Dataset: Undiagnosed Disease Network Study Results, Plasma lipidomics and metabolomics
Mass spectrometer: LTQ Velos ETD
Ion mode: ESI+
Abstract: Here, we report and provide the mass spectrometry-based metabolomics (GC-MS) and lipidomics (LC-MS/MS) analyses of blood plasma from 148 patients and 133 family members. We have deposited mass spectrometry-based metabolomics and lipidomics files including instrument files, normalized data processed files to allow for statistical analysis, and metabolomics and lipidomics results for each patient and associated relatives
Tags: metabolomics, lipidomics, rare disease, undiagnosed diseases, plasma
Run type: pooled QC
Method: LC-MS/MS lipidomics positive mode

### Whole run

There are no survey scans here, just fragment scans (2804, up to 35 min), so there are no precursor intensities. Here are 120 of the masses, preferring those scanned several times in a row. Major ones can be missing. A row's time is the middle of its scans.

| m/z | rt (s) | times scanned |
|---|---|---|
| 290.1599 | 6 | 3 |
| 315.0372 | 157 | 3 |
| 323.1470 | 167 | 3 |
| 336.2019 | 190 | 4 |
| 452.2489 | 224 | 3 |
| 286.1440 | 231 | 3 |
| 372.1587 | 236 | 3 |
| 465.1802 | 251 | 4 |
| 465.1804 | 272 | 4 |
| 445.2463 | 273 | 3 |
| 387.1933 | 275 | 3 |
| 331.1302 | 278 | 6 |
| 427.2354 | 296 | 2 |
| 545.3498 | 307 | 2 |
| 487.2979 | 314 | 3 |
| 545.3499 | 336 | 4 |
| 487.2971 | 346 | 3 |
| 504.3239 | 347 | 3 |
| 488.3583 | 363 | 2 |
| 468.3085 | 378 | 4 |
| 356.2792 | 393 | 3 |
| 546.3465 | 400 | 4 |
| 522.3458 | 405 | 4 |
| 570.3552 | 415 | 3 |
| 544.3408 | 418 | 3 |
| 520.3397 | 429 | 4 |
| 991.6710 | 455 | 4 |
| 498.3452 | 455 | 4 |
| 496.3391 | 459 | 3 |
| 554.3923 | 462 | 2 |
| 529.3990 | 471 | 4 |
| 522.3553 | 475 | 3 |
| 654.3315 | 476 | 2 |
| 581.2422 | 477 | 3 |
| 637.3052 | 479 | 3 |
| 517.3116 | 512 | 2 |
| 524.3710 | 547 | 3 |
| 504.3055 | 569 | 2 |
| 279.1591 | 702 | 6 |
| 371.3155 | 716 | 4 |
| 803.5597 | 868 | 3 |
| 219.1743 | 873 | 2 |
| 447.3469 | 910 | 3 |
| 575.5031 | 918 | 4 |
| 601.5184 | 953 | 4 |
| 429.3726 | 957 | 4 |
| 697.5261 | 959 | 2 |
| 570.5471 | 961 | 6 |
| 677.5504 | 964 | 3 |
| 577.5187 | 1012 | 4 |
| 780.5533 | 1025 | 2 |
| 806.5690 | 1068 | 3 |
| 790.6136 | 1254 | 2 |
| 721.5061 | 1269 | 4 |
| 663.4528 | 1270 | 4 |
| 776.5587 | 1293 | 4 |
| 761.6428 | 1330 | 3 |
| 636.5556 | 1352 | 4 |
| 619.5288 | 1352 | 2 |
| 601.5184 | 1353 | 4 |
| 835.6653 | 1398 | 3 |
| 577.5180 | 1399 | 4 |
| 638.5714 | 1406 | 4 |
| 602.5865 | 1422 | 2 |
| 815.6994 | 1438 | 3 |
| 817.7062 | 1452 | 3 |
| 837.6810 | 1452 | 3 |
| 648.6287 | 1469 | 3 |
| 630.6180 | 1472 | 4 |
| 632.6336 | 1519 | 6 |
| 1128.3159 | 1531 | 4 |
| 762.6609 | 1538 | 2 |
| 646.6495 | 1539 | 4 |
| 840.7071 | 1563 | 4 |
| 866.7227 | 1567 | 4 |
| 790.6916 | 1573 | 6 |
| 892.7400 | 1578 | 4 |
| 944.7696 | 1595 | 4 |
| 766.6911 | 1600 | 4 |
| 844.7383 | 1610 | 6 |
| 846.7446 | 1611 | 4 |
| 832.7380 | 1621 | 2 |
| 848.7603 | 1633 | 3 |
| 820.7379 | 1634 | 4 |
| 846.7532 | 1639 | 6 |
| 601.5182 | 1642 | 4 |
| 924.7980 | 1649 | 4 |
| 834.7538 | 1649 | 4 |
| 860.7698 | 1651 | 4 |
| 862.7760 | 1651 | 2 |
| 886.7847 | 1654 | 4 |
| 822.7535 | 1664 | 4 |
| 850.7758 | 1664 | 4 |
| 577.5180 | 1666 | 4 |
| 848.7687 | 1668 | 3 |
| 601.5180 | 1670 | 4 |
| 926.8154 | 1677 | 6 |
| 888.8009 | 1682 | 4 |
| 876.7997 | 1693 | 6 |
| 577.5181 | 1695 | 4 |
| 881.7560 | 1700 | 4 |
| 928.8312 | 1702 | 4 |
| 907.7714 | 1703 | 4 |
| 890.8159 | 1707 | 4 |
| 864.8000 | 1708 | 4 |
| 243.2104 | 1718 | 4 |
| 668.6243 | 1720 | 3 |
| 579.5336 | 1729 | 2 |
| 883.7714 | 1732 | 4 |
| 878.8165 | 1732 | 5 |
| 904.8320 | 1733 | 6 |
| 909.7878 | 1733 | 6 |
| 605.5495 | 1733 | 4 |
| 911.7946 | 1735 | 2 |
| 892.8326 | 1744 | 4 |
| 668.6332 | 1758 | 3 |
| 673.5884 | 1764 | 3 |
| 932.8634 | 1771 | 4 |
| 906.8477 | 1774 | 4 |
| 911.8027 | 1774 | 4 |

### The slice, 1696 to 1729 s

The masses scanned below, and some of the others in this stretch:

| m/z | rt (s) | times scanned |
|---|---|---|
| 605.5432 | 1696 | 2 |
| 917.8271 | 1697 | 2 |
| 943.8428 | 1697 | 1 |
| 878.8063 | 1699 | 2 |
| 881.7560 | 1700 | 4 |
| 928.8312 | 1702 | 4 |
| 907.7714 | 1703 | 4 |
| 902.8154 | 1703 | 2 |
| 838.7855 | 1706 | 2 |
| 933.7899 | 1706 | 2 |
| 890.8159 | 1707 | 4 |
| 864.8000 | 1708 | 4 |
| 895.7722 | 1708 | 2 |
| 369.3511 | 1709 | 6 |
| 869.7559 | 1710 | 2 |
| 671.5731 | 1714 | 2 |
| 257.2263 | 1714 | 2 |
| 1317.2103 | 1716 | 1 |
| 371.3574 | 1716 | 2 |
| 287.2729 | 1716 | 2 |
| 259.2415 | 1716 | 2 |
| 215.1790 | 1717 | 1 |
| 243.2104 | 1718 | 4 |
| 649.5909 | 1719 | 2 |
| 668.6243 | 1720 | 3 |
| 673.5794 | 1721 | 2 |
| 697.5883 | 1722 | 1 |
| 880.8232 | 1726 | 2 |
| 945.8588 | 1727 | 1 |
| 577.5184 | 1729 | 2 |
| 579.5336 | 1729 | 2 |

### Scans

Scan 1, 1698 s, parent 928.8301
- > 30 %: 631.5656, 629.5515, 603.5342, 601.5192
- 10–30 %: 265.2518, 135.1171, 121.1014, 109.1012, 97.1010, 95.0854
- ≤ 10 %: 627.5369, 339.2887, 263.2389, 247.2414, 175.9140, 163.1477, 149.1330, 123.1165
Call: Level 3: TG 56:4 | C59H106O6 | [M+NH4]+.
Peaks: 631.5656 = C41H75O4+; 629.5515 = C41H73O4+; 627.5369 = C41H71O4+; 603.5342 = C39H71O4+; 601.5192 = C39H69O4+; 339.2887 = C21H39O3+; 265.2518 = C18H33O+; 247.2414 = C18H31+; 163.1477 = C12H19+; 149.1330 = C11H17+; 135.1171 = C10H15+; 123.1165 = C9H15+; 121.1014 = C9H13+; 109.1012 = C8H13+; 97.1010 = C7H13+; 95.0854 = C7H11+

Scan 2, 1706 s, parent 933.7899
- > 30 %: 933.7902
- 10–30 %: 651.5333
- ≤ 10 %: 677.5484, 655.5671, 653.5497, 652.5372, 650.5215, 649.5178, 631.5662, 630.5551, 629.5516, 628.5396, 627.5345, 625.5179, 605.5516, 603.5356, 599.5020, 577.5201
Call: Elutes with scan 1, and the two masses fit one molecule, C59H106O6, as [M+NH4]+ there and [M+Na]+ here. So this ion is probably C59H106NaO6+.
Peaks: 933.7902 = precursor; 677.5484 = C43H74NaO4+; 655.5671 = C43H75O4+; 649.5178 = C41H70NaO4+; 629.5516 = C41H73O4+; 605.5516 = C39H73O4+; 603.5356 = C39H71O4+; 577.5201 = C37H69O4+

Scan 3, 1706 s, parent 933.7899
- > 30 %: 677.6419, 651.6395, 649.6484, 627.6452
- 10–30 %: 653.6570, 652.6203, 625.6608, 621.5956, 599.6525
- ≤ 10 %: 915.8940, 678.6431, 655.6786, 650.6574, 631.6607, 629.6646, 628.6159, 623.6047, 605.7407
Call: Elutes with scan 1, and together they fit one molecule, C59H106O6, as [M+NH4]+ there and [M+Na]+ here. So this ion is probably C59H106NaO6+.
Peaks: 651.6395 = C44H84NaO+; 649.6484 = C43H85O3+; 627.6452 = C44H83O+

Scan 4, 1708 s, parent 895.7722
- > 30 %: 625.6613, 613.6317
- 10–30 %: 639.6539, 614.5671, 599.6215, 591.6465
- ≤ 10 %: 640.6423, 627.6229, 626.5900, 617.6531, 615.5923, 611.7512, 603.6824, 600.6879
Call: Ion formula C56H104NaO6+; adduct and structure open. A better scan would help confirm this.

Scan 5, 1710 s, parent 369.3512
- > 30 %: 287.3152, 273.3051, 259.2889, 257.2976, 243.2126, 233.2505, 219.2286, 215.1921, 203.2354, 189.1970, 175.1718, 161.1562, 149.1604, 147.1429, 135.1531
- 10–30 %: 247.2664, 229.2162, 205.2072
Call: Ion formula C27H45+; adduct and structure open. A better scan would help confirm this. Much of the strong signal is not assigned to this ion.

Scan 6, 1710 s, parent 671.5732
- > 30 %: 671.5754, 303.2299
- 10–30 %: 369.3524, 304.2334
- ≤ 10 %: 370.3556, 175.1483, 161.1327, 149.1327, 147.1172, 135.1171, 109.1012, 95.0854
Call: A weak lead: CE 18:2, C45H76O2, [M+Na]+. (p = 0.57).
Peaks: 671.5754 = precursor; 369.3524 = C27H45+; 303.2299 = C18H32NaO2+; 161.1327 = C12H17+; 147.1172 = C11H15+

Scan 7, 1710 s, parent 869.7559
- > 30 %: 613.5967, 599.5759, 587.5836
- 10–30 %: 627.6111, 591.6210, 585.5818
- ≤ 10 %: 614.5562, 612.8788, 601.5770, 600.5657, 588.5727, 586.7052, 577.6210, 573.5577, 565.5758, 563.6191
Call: Ion formula C54H102NaO6+; adduct and structure open. A better scan would help confirm this.

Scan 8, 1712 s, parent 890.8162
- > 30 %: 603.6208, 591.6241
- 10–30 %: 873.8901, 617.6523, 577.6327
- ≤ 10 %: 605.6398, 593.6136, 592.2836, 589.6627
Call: Ion formula C56H108NO6+; adduct and structure open. A better scan would help confirm this.

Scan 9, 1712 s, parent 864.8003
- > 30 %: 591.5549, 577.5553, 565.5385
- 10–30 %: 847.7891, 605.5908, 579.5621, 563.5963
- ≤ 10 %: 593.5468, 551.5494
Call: Best ion formula, uncertain: C54H106NO6+. A better scan would help confirm this.

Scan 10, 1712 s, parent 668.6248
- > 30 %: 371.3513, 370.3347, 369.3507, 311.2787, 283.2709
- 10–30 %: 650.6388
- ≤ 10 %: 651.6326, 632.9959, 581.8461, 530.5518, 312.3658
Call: Best ion formula, uncertain: C45H80NO2+. The selected precursor is its M+2 isotope peak.

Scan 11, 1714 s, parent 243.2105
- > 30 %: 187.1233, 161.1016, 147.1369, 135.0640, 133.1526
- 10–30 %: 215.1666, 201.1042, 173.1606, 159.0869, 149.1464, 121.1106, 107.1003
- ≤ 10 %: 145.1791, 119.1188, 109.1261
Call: Ion formula C18H27+; adduct and structure open. A better scan would help confirm this. Much of the strong signal is not assigned to this ion.

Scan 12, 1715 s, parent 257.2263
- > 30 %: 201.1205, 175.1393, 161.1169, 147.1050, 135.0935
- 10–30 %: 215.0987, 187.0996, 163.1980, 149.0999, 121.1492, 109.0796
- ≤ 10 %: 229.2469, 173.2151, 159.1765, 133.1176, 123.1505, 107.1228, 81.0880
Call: Ion formula C19H29+; adduct and structure open. A better scan would help confirm this. Much of the strong signal is not assigned to this ion.

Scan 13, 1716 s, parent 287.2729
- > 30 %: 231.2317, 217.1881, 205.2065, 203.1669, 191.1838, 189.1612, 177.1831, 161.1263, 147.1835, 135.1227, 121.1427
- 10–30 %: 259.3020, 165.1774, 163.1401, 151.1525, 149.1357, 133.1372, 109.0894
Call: Ion formula C21H35+; adduct and structure open. A better scan would help confirm this. Much of the strong signal is not assigned to this ion.

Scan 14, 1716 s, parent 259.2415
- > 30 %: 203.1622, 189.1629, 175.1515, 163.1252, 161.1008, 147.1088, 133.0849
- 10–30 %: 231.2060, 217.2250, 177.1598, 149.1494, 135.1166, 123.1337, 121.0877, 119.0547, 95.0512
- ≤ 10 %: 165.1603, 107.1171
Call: Ion formula C19H31+; adduct and structure open. A better scan would help confirm this. Much of the strong signal is not assigned to this ion.

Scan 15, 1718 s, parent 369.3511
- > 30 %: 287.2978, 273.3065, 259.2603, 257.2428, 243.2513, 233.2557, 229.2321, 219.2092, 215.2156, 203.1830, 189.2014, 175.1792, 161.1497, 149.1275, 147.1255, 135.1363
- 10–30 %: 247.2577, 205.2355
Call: Best ion formula, uncertain: C27H45+. A better scan would help confirm this. Much of the strong signal is not assigned to this ion.

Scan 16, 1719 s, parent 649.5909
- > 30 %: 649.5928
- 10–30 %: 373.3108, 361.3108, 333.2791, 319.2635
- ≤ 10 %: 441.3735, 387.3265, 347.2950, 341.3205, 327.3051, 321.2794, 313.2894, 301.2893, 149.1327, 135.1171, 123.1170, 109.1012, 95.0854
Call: Comes out with scan 6, and the two masses fit one molecule, C45H76O2, as [M+Na]+ there and [M+H]+ here. A weak lead: CE 18:2, C45H76O2, [M+H]+. (p = 0.51).
Peaks: 649.5928 = precursor; 441.3735 = C30H49O2+; 387.3265 = C26H43O2+; 373.3108 = C25H41O2+; 361.3108 = C24H41O2+; 347.2950 = C23H39O2+; 341.3205 = C25H41+; 333.2791 = C22H37O2+; 327.3051 = C24H39+; 321.2794 = C21H37O2+; 319.2635 = C21H35O2+; 313.2894 = C23H37+; 301.2893 = C22H37+; 149.1327 = C11H17+; 135.1171 = C10H15+; 123.1170 = C9H15+; 109.1012 = C8H13+; 95.0854 = C7H11+

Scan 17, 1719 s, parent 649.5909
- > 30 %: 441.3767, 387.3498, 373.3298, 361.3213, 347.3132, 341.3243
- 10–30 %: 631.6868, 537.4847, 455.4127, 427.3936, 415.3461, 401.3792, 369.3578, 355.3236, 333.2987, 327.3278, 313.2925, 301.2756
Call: Elutes with scan 6, and together they fit one molecule, C45H76O2, as [M+Na]+ there and [M+H]+ here. The ion is then C45H77O2+.

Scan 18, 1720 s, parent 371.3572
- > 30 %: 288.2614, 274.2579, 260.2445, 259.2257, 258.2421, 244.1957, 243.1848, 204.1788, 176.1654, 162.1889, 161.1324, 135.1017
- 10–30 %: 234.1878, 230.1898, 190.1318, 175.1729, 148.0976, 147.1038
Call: By mass alone: 161.1324 C12H17+, 148.0976 C6H14NO3+, 135.1017 C6H15O3+.

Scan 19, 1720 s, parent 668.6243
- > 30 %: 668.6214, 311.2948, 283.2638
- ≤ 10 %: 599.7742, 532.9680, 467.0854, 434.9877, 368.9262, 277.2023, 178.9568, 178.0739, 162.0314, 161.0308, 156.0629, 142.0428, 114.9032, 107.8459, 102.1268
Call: A weak lead: CE 18:2, C45H76O2, [M+NH4]+. The selected precursor is its M+2 isotope peak. (p = 0.65)

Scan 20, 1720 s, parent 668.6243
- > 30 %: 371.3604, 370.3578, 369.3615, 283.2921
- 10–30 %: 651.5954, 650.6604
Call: Best ion formula, uncertain: C45H80NO2+. The selected precursor is its M+2 isotope peak.

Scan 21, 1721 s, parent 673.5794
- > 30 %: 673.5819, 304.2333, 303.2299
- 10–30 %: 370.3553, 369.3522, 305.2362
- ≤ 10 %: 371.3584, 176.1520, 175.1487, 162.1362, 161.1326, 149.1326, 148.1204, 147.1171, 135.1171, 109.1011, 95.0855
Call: Ion formula C45H76NaO2+; adduct and structure open. The selected precursor is its M+2 isotope peak.

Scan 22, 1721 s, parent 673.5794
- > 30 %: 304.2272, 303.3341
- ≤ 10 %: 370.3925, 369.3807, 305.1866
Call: Ion formula C45H76NaO2+; adduct and structure open. The selected precursor is its M+2 isotope peak.

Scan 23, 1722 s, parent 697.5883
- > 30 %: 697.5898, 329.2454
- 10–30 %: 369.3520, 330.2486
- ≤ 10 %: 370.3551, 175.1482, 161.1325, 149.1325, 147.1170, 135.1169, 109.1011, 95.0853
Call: Likely formula C47H78O2 ([M+Na]+, ion C47H78NaO2+). (p = 0.94). Likely class: Steroids and steroid derivatives.
Peaks: 697.5898 = precursor; 369.3520 = C27H45+; 329.2454 = C20H34NaO2+; 161.1325 = C12H17+; 147.1170 = C11H15+

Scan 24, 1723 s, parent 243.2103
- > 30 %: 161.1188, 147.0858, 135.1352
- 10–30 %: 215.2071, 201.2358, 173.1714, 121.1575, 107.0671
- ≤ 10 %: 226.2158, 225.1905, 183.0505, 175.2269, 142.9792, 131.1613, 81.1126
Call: Ion formula C18H27+; adduct and structure open. A better scan would help confirm this. Much of the strong signal is not assigned to this ion.

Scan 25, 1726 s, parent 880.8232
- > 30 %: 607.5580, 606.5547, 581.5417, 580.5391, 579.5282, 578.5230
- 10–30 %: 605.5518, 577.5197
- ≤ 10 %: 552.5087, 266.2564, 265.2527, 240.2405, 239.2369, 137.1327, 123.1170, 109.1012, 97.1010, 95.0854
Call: Ion formula C55H108NO6+; adduct and structure open. The selected precursor is its M+2 isotope peak.

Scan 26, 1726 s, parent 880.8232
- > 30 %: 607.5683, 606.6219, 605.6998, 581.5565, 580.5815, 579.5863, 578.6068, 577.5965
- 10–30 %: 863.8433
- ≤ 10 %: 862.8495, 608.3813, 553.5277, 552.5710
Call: Best ion formula, uncertain: C55H108NO6+. The selected precursor is its M+2 isotope peak.

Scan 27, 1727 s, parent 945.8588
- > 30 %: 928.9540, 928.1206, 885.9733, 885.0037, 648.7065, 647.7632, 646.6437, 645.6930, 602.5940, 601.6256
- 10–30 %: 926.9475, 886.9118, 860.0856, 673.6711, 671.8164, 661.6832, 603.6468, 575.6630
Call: Best ion formula, uncertain: C59H113N2O6+. This ion alone may not settle the call.

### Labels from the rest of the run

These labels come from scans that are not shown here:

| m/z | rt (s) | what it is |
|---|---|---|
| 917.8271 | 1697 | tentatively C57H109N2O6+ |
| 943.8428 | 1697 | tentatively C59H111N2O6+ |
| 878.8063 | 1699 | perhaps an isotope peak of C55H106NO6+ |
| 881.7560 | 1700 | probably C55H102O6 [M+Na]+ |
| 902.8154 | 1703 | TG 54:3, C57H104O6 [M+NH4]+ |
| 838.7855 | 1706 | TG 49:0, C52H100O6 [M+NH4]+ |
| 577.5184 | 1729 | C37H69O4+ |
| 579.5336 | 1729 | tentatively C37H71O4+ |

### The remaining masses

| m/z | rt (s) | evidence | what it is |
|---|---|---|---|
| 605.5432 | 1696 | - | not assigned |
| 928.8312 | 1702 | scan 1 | TG 56:4, C59H106O6 [M+NH4]+ |
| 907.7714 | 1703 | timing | probably [M+Na]+ of the molecule that gives 902.8154 (TG 54:3) |
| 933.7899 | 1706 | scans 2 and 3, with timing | probably [M+Na]+ of the molecule that gives 928.8312 (TG 56:4) |
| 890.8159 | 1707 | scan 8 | probably C56H108NO6+ |
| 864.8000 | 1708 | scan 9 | tentatively C54H106NO6+ |
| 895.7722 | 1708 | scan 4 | probably C56H104NaO6+ |
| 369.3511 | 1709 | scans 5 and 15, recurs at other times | probably C27H45+ (the spectrum may be mixed) (perhaps background, or a peak's tail) |
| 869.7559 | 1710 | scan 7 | probably C54H102NaO6+ |
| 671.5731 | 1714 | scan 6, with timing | probably [M+Na]+ of the molecule that gives 649.5909 (tentatively CE 18:2) |
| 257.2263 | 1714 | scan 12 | probably C19H29+ (the spectrum may be mixed) |
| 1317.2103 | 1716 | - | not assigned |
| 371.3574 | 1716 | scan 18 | not assigned |
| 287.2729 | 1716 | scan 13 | probably C21H35+ (the spectrum may be mixed) |
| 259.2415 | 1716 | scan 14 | probably C19H31+ (the spectrum may be mixed) |
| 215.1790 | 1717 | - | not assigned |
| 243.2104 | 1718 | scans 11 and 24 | probably C18H27+ (the spectrum may be mixed) |
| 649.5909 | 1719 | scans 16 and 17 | tentatively CE 18:2, C45H76O2 [M+H]+ |
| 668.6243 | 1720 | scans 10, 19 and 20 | perhaps an isotope peak of C45H80NO2+ |
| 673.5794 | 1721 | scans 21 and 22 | perhaps an isotope peak of C45H76NaO2+ |
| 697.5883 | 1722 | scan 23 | probably C47H78O2 [M+Na]+ |
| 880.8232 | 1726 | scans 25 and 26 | perhaps an isotope peak of C55H108NO6+ |
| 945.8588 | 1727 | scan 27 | tentatively C59H113N2O6+ |

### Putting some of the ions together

- At 1702 s, 2 masses probably come from one molecule, TG 56:4 (C59H106O6): 928.8312 [M+NH4]+ and 933.7899 [M+Na]+.
- At 1703 s, 2 masses probably come from one molecule, TG 54:3 (C57H104O6): 902.8154 [M+NH4]+ and 907.7714 [M+Na]+.
- At 1719 s, 2 masses probably come from one molecule, tentatively CE 18:2 (C45H76O2): 649.5909 [M+H]+ and 671.5731 [M+Na]+.